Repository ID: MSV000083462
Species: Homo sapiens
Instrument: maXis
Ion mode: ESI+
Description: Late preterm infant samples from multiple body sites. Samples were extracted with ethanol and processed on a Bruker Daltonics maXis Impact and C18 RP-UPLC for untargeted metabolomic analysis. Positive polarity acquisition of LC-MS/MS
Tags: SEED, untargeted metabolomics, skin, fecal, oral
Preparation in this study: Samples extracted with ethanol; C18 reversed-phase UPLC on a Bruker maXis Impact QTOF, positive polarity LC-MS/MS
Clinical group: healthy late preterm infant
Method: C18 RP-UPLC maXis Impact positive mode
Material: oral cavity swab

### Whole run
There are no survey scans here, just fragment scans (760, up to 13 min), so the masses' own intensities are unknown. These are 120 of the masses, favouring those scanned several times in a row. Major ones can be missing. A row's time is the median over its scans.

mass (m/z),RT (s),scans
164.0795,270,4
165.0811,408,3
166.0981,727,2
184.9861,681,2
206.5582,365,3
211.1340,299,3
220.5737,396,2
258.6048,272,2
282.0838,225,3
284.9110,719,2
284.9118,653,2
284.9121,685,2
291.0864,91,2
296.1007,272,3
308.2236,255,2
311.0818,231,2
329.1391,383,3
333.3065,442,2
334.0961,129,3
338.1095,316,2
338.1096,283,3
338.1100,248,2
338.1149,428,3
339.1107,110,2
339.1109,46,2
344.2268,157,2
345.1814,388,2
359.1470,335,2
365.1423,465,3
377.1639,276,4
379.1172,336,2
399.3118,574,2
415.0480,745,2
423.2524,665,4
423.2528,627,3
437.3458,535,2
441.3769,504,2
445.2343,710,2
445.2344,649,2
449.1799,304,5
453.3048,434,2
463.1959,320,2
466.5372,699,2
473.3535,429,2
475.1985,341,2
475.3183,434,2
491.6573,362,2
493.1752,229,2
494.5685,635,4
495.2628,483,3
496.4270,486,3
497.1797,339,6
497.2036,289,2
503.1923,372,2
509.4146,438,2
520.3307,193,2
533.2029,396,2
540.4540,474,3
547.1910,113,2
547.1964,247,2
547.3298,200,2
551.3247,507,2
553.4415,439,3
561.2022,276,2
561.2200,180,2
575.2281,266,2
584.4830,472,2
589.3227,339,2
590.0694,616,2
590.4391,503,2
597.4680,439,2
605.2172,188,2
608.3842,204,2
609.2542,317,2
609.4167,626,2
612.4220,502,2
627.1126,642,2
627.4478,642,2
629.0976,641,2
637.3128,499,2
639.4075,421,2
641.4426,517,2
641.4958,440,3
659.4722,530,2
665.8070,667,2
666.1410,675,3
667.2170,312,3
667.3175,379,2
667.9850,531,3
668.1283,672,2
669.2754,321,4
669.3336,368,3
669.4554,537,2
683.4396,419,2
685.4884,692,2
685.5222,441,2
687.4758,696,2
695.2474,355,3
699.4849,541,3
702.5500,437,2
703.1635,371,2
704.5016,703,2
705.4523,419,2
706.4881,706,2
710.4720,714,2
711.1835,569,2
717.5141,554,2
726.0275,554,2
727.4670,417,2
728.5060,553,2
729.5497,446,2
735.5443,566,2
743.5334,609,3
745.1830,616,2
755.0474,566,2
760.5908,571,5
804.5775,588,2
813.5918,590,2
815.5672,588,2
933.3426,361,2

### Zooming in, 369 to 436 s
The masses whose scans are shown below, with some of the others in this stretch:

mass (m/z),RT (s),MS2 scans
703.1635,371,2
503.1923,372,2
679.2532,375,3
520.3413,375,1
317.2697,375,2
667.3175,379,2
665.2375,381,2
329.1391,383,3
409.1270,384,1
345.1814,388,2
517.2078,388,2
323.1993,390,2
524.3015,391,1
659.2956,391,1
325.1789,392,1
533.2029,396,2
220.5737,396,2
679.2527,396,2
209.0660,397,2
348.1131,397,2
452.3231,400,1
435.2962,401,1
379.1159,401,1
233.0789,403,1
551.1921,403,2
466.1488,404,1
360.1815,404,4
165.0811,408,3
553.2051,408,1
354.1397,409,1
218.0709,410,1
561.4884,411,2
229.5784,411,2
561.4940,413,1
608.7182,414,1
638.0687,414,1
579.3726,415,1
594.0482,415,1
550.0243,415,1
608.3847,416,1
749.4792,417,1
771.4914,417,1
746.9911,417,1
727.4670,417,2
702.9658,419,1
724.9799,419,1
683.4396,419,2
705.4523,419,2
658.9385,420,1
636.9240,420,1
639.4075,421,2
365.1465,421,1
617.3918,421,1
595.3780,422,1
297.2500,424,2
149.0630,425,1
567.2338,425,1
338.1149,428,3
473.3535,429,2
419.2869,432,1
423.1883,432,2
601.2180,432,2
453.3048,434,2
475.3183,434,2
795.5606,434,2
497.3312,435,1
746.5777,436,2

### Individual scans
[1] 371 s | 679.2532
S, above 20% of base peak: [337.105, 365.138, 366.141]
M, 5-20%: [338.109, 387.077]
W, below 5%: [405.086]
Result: C38H40NaO10+; most likely C19H20O5 as [2M+Na]+. No structure assigned. Another ion of the same compound would help confirm this. Estimated probability 0.76.
Annotated peaks: m/z 405.086 C19H17O10+

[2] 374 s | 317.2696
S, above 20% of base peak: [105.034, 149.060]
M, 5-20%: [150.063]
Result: C18H37O4+; most likely C18H36O4 as [M+H]+. No structure assigned.

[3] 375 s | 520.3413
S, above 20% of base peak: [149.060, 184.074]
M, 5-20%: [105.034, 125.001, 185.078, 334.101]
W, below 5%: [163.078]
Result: C26H51NO7P+; most likely C26H50NO7P as [M+H]+. No structure assigned. Estimated probability 0.83. Class: Glycerophospholipids.
Annotated peaks: m/z 105.034 C7H5O+; m/z 125.001 C2H6O4P+; m/z 149.060 C9H9O2+

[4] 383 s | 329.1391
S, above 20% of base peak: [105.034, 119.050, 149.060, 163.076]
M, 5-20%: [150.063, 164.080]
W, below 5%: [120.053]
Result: Tentatively 2-(2-benzoyloxyethoxy)ethyl 4-methylbenzoate, Cc1ccc(C(=O)OCCOCCOC(=O)c2ccccc2)cc1 (C19H20O5, [M+H]+). Estimated probability 0.62. Class: Benzene and substituted derivatives.
Structure candidates for C19H20O5 [M+H]+, most likely first: 2-(2-benzoyloxyethoxy)ethyl 4-methylbenzoate, Cc1ccc(C(=O)OCCOCCOC(=O)c2ccccc2)cc1: 62%; not listed: 38%
Annotated peaks: m/z 105.034 C7H5O+; m/z 119.050 C8H7O+; m/z 149.060 C9H9O2+; m/z 163.076 C10H11O2+

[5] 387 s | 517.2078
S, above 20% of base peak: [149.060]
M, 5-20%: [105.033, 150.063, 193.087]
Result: Best ion formula, uncertain: C27H33O10+. Another ion of the same compound would help confirm this. Estimated probability 0.86.
Annotated peaks: m/z 105.033 C7H5O+; m/z 149.060 C9H9O2+; m/z 193.087 C11H13O3+

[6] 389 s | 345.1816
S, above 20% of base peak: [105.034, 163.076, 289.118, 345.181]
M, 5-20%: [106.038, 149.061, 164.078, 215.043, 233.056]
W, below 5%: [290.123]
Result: C15H31NaO5P+; most likely C15H31O5P as [M+Na]+. No structure assigned. Estimated probability 0.73. Class: Organic phosphonic acids and derivatives. This scan alone may not settle the call.
Structure candidates for C15H31O5P [M+Na]+, most likely first: butyl 3-dibutoxyphosphorylpropanoate, CCCCOC(=O)CCP(=O)(OCCCC)OCCCC: 33%; butyl 2-dibutoxyphosphorylpropanoate, CCCCOC(=O)C(C)P(=O)(OCCCC)OCCCC: 5%; not listed: 62%
Annotated peaks: m/z 105.034 C7H5O+; m/z 149.061 C9H9O2+; m/z 163.076 C10H11O2+; m/z 215.043 C7H13NaO4P+; m/z 233.056 C7H15NaO5P+; m/z 289.118 C11H23NaO5P+ (loss of C4H8); m/z 345.181 precursor

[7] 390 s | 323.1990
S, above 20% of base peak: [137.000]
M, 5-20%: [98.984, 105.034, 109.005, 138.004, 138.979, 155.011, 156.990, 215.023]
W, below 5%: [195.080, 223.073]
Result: Appears at about the same time as scan 6, and together they fit one molecule, C15H31O5P, as [M+Na]+ there and [M+H]+ here. Tentatively butyl 3-dibutoxyphosphorylpropanoate, CCCCOC(=O)CCP(=O)(OCCCC)OCCCC (C15H31O5P, [M+H]+). Estimated probability 0.68. Class: Organic phosphonic acids and derivatives.
Structure candidates for C15H31O5P [M+H]+, most likely first: butyl 3-dibutoxyphosphorylpropanoate, CCCCOC(=O)CCP(=O)(OCCCC)OCCCC: 68%; not listed: 32%
Annotated peaks: m/z 98.984 H4O4P+; m/z 105.034 C7H5O+; m/z 109.005 C2H6O3P+; m/z 137.000 C3H6O4P+; m/z 138.979 C2H4O5P+; m/z 195.080 C7H16O4P+; m/z 223.073 C8H16O5P+

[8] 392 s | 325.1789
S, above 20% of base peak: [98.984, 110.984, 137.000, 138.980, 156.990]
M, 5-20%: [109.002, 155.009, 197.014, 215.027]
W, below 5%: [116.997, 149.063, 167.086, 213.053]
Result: C14H30O6P+; most likely C14H29O6P as [M+H]+. No structure assigned. Estimated probability 0.76.
Structure candidates for C14H29O6P [M+H]+, most likely first: CCCCOC(=O)COP(=O)(OCCCC)OCCCC (in silico): 10%; not listed: 90%
Annotated peaks: m/z 98.984 H4O4P+; m/z 110.984 CH4O4P+; m/z 137.000 C3H6O4P+; m/z 138.980 C2H4O5P+; m/z 155.009 C3H8O5P+; m/z 156.990 C2H6O6P+; m/z 167.086 C13H11+; m/z 213.053 C6H14O6P+

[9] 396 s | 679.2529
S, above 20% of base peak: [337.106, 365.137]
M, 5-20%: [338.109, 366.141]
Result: Best ion formula, uncertain: C38H40NaO10+. Another ion of the same compound would help confirm this. Estimated probability 0.62.

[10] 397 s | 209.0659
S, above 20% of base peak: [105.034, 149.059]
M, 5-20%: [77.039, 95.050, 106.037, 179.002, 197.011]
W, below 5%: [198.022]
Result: Possibly a dimer of the ion at 105.034. Tentative formulas, best first: C7H13O7+ 0.44; C8H9N4O3+ 0.12. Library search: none.

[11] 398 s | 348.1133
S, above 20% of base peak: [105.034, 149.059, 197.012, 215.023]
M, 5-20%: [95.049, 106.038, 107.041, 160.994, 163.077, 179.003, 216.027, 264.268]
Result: No formula scored well. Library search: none.

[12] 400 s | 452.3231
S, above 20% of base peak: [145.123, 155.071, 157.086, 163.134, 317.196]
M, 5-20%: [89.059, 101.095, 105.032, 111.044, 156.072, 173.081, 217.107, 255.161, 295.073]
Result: [M+NH4]+ of C22H42O8; probably Bis[2-(2-butoxyethoxy)ethyl] hexandioate, CCCCOCCOCCOC(=O)CCCCC(=O)OCCOCCOCCCC or a near isomer. Estimated probability 0.82.
Structure candidates for C22H42O8 [M+NH4]+, most likely first: Bis[2-(2-butoxyethoxy)ethyl] hexandioate, CCCCOCCOCCOC(=O)CCCCC(=O)OCCOCCOCCCC: 44%; bis[2-[2-(2-methylpropoxy)ethoxy]ethyl] hexanedioate, CC(C)COCCOCCOC(=O)CCCCC(=O)OCCOCCOCC(C)C: 8%; bis[2-(2-butoxyethoxy)ethyl] 2-propylpropanedioate, CCCCOCCOCCOC(=O)C(CCC)C(=O)OCCOCCOCCCC: 4%; not listed: 44%
Annotated peaks: m/z 89.059 C4H9O2+; m/z 101.095 C6H13O+; m/z 105.032 C7H5O+; m/z 111.044 C6H7O2+; m/z 145.123 C8H17O2+; m/z 155.071 C8H11O3+; m/z 157.086 C8H13O3+; m/z 163.134 C8H19O3+; m/z 173.081 C8H13O4+; m/z 217.107 C10H17O5+

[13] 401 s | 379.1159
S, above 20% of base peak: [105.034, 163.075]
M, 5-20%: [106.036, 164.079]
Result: C20H20NaO6+; most likely C20H20O6 as [M+Na]+. No structure assigned. Estimated probability 0.81. Class: Benzene and substituted derivatives.
Structure candidates for C20H20O6 [M+Na]+, most likely first: CC(COC(=O)C(C)OC(=O)c1ccccc1)OC(=O)c1ccccc1 (in silico): 6%; CC(COC(=O)c1ccccc1)OC(=O)C(C)OC(=O)c1ccccc1 (in silico): 4%; not listed: 90%
Annotated peaks: m/z 105.034 C7H5O+

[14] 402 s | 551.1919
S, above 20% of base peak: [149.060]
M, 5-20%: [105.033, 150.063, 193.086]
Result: Ion formula C30H31O10+; adduct and structure open. Estimated probability 0.97. Class: Benzene and substituted derivatives. This scan alone may not settle the call.
Annotated peaks: m/z 105.033 C7H5O+; m/z 149.060 C9H9O2+; m/z 193.086 C11H13O3+

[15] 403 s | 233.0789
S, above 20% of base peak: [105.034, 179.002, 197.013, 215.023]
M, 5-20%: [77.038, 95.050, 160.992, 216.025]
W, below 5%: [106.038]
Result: Ion formula C11H14NaO4+; adduct and structure open. Another ion of the same compound would help confirm this. Much of the strong signal is not assigned to this ion.

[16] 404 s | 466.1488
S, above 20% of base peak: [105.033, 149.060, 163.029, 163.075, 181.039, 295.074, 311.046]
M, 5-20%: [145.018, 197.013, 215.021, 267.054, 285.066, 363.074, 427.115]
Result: Tentative formulas, best first: C17H28N3O10S+ 0.16. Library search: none.

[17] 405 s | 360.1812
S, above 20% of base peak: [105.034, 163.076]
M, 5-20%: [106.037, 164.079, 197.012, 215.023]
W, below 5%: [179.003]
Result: Tentatively Di(propylene glycol) dibenzoate, CC(COCC(C)OC(=O)c1ccccc1)OC(=O)c1ccccc1 (C20H22O5, [M+NH4]+). Estimated probability 0.62. Class: Benzene and substituted derivatives.
Structure candidates for C20H22O5 [M+NH4]+, most likely first: Di(propylene glycol) dibenzoate, CC(COCC(C)OC(=O)c1ccccc1)OC(=O)c1ccccc1: 62%; 2-(2-benzoyloxypropoxy)propyl benzoate, CC(COC(=O)c1ccccc1)OCC(C)OC(=O)c1ccccc1: 14%; 2-(1-benzoyloxypropan-2-yloxy)propyl benzoate, CC(COC(=O)c1ccccc1)OC(C)COC(=O)c1ccccc1: 6%; 3-(3-benzoyloxypropoxy)propyl benzoate, O=C(OCCCOCCCOC(=O)c1ccccc1)c1ccccc1: 4%; not listed: 14%
Annotated peaks: m/z 105.034 C7H5O+; m/z 163.076 C10H11O2+

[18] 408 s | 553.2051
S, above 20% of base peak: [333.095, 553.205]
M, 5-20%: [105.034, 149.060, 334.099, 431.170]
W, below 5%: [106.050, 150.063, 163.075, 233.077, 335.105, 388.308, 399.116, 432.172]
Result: C28H34NaO10+; most likely C28H34O10 as [M+Na]+. No structure assigned. Estimated probability 0.74.
Structure candidates for C28H34O10 [M+Na]+, most likely first: bis[2-(2-benzoyloxyethoxy)ethyl] hexanedioate, O=C(CCCCC(=O)OCCOCCOC(=O)c1ccccc1)OCCOCCOC(=O)c1ccccc1: 7%; O=C(CCC(=O)OCCOCCOC(=O)c1ccccc1)OCCCOCCCOC(=O)c1ccccc1 (in silico): 4%; not listed: 89%
Annotated peaks: m/z 105.034 C7H5O+; m/z 149.060 C9H9O2+; m/z 233.077 C11H14NaO4+; m/z 553.205 precursor

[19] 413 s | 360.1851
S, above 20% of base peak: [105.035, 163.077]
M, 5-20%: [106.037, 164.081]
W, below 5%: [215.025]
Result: Tentatively Di(propylene glycol) dibenzoate, CC(COCC(C)OC(=O)c1ccccc1)OC(=O)c1ccccc1 (C20H22O5, [M+NH4]+). Estimated probability 0.63. Class: Benzene and substituted derivatives.
Structure candidates for C20H22O5 [M+NH4]+, most likely first: Di(propylene glycol) dibenzoate, CC(COCC(C)OC(=O)c1ccccc1)OC(=O)c1ccccc1: 63%; 2-(2-benzoyloxypropoxy)propyl benzoate, CC(COC(=O)c1ccccc1)OCC(C)OC(=O)c1ccccc1: 14%; 2-(1-benzoyloxypropan-2-yloxy)propyl benzoate, CC(COC(=O)c1ccccc1)OC(C)COC(=O)c1ccccc1: 6%; 3-(3-benzoyloxypropoxy)propyl benzoate, O=C(OCCCOCCCOC(=O)c1ccccc1)c1ccccc1: 4%; not listed: 13%
Annotated peaks: m/z 105.035 C7H5O+; m/z 163.077 C10H11O2+

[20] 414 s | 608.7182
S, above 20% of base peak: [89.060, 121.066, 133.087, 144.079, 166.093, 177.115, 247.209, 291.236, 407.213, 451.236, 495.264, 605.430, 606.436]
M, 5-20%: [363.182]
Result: Low-mass fragments fit 89.060 C4H9O2+. No formula scored well. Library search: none.

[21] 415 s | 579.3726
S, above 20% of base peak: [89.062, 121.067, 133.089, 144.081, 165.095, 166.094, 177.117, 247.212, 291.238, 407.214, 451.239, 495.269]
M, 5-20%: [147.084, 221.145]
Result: Low-mass fragments fit 89.062 C4H9O2+. No formula scored well. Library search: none.

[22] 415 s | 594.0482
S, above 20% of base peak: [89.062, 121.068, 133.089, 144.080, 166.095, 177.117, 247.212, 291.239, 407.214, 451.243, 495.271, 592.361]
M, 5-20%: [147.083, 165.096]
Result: Low-mass fragments fit 89.062 C4H9O2+. No formula scored well. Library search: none.

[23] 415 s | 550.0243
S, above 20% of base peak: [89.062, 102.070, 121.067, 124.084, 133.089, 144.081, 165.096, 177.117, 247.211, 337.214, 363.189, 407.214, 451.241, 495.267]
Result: No formula scored well. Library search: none.

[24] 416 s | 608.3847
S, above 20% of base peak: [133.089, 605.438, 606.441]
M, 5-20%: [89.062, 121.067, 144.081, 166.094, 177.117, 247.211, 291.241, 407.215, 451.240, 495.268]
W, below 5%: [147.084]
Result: Best ion formula, uncertain: C26H58NO14+. This scan alone may not settle the call. Much of the strong signal is not assigned to this ion.

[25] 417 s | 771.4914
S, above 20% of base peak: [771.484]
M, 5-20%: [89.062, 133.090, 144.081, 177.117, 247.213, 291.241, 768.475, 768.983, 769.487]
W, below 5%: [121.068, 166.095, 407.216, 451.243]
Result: No formula scored well. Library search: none.

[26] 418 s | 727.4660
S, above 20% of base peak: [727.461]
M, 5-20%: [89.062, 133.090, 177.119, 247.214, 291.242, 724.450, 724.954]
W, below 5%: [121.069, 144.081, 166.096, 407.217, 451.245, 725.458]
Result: Best ion formula, uncertain: C37H68NaO12+. Another ion of the same compound would help confirm this.

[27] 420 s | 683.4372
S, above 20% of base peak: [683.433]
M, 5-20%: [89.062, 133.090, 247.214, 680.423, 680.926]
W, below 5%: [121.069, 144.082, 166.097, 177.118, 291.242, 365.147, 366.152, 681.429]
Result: Best ion formula, uncertain: C35H64NaO11+. This scan alone may not settle the call.

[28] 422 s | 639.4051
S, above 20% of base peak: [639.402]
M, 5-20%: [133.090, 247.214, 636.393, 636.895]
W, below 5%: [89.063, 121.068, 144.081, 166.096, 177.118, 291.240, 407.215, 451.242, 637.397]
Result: Best ion formula, uncertain: C33H60NaO10+. This scan alone may not settle the call.

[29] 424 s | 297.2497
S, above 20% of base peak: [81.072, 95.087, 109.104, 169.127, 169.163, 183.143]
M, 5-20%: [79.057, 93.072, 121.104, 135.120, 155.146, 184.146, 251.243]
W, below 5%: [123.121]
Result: Precursor loses CH2O2 to 251.243. Low-mass fragments fit 95.087 C7H11+, 81.072 C6H9+. No formula scored well. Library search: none.

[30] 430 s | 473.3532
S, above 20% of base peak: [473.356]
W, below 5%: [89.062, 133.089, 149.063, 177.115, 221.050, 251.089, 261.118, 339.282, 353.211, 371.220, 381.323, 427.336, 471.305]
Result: Low-mass fragments fit 89.062 C4H9O2+. No formula scored well. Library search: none.

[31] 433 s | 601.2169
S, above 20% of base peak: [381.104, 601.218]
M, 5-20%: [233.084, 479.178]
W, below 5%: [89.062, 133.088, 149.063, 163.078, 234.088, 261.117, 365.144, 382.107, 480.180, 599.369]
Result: Best ion formula, uncertain: C25H38NaO15+. This spectrum alone may not be enough to confirm it. Estimated probability 0.53.

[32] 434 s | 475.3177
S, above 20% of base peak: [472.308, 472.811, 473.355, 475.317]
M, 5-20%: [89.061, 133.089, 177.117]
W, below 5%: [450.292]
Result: Best ion formula, uncertain: C27H43N2O5+. This spectrum alone may not be enough to confirm it. Much of the strong signal is not assigned to this ion.

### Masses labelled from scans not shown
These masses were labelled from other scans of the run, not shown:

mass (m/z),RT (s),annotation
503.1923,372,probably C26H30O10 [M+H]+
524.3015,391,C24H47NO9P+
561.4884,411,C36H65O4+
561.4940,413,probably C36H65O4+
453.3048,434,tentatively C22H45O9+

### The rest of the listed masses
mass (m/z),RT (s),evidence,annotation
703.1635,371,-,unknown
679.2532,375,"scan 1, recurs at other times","probably C19H20O5 [2M+Na]+ (perhaps background, or a peak's tail)"
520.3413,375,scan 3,probably C26H50NO7P [M+H]+
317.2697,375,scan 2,probably C18H36O4 [M+H]+
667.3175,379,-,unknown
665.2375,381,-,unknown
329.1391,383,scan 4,"tentatively 2-(2-benzoyloxyethoxy)ethyl 4-methylbenzoate, C19H20O5 [M+H]+, usually a lab contaminant"
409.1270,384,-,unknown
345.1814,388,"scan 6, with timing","probably [M+Na]+ of the molecule that gives 323.1993 (tentatively butyl 3-dibutoxyphosphorylpropanoate), usually a lab contaminant"
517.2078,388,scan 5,tentatively C27H33O10+
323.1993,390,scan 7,"tentatively butyl 3-dibutoxyphosphorylpropanoate, C15H31O5P [M+H]+, usually a lab contaminant"
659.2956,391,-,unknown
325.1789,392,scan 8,probably C14H29O6P [M+H]+
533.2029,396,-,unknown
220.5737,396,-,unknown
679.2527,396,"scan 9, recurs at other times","tentatively C38H40NaO10+ (perhaps background, or a peak's tail)"
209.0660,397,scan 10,unknown
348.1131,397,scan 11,unknown
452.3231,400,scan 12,"likely Bis[2-(2-butoxyethoxy)ethyl] hexandioate or an isomer, C22H42O8 [M+NH4]+, usually a lab contaminant"
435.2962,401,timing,"probably [M+H]+ of the molecule that gives 452.3231 (likely Bis[2-(2-butoxyethoxy)ethyl] hexandioate or an isomer), usually a lab contaminant"
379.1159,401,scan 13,probably C20H20O6 [M+Na]+
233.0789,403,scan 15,probably C11H14NaO4+ (the spectrum may be mixed)
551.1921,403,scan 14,probably C30H31O10+
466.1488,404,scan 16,unknown
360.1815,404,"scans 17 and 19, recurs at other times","tentatively Di(propylene glycol) dibenzoate, C20H22O5 [M+NH4]+, usually a lab contaminant (perhaps background, or a peak's tail)"
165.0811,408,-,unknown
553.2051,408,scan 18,probably C28H34O10 [M+Na]+
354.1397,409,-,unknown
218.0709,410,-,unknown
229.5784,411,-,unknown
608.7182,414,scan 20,unknown
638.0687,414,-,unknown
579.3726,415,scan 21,unknown
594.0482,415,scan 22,unknown
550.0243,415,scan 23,unknown
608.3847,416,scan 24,tentatively C26H58NO14+ (the spectrum may be mixed)
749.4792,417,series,"probably an ethoxylated polymer, in a series with steps of C2H4O"
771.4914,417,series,"probably an ethoxylated polymer, in a series with steps of C2H4O"
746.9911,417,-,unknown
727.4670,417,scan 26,"tentatively C37H68NaO12+, in a PEG-type series, so probably a contaminant"
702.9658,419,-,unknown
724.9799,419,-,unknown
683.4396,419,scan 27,"tentatively C35H64NaO11+, in a PEG-type series, so probably a contaminant"
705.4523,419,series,"probably an ethoxylated polymer, in a series with steps of C2H4O"
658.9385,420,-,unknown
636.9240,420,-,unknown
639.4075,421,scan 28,tentatively C33H60NaO10+
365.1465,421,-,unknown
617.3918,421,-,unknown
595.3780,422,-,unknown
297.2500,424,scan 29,unknown
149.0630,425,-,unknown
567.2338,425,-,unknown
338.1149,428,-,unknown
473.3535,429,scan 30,unknown
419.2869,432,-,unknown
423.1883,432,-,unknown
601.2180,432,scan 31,tentatively C25H38NaO15+
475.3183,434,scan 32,tentatively C27H43N2O5+ (the spectrum may be mixed)
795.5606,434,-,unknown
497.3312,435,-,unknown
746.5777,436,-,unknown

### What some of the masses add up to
- At 390 s, 2 masses probably come from one molecule, tentatively butyl 3-dibutoxyphosphorylpropanoate (C15H31O5P), usually a lab contaminant: 323.1993 [M+H]+ and 345.1814 [M+Na]+.
- At 400 s, 2 masses probably come from one molecule, likely Bis[2-(2-butoxyethoxy)ethyl] hexandioate or an isomer (C22H42O8), usually a lab contaminant: 452.3231 [M+NH4]+ and 435.2962 [M+H]+.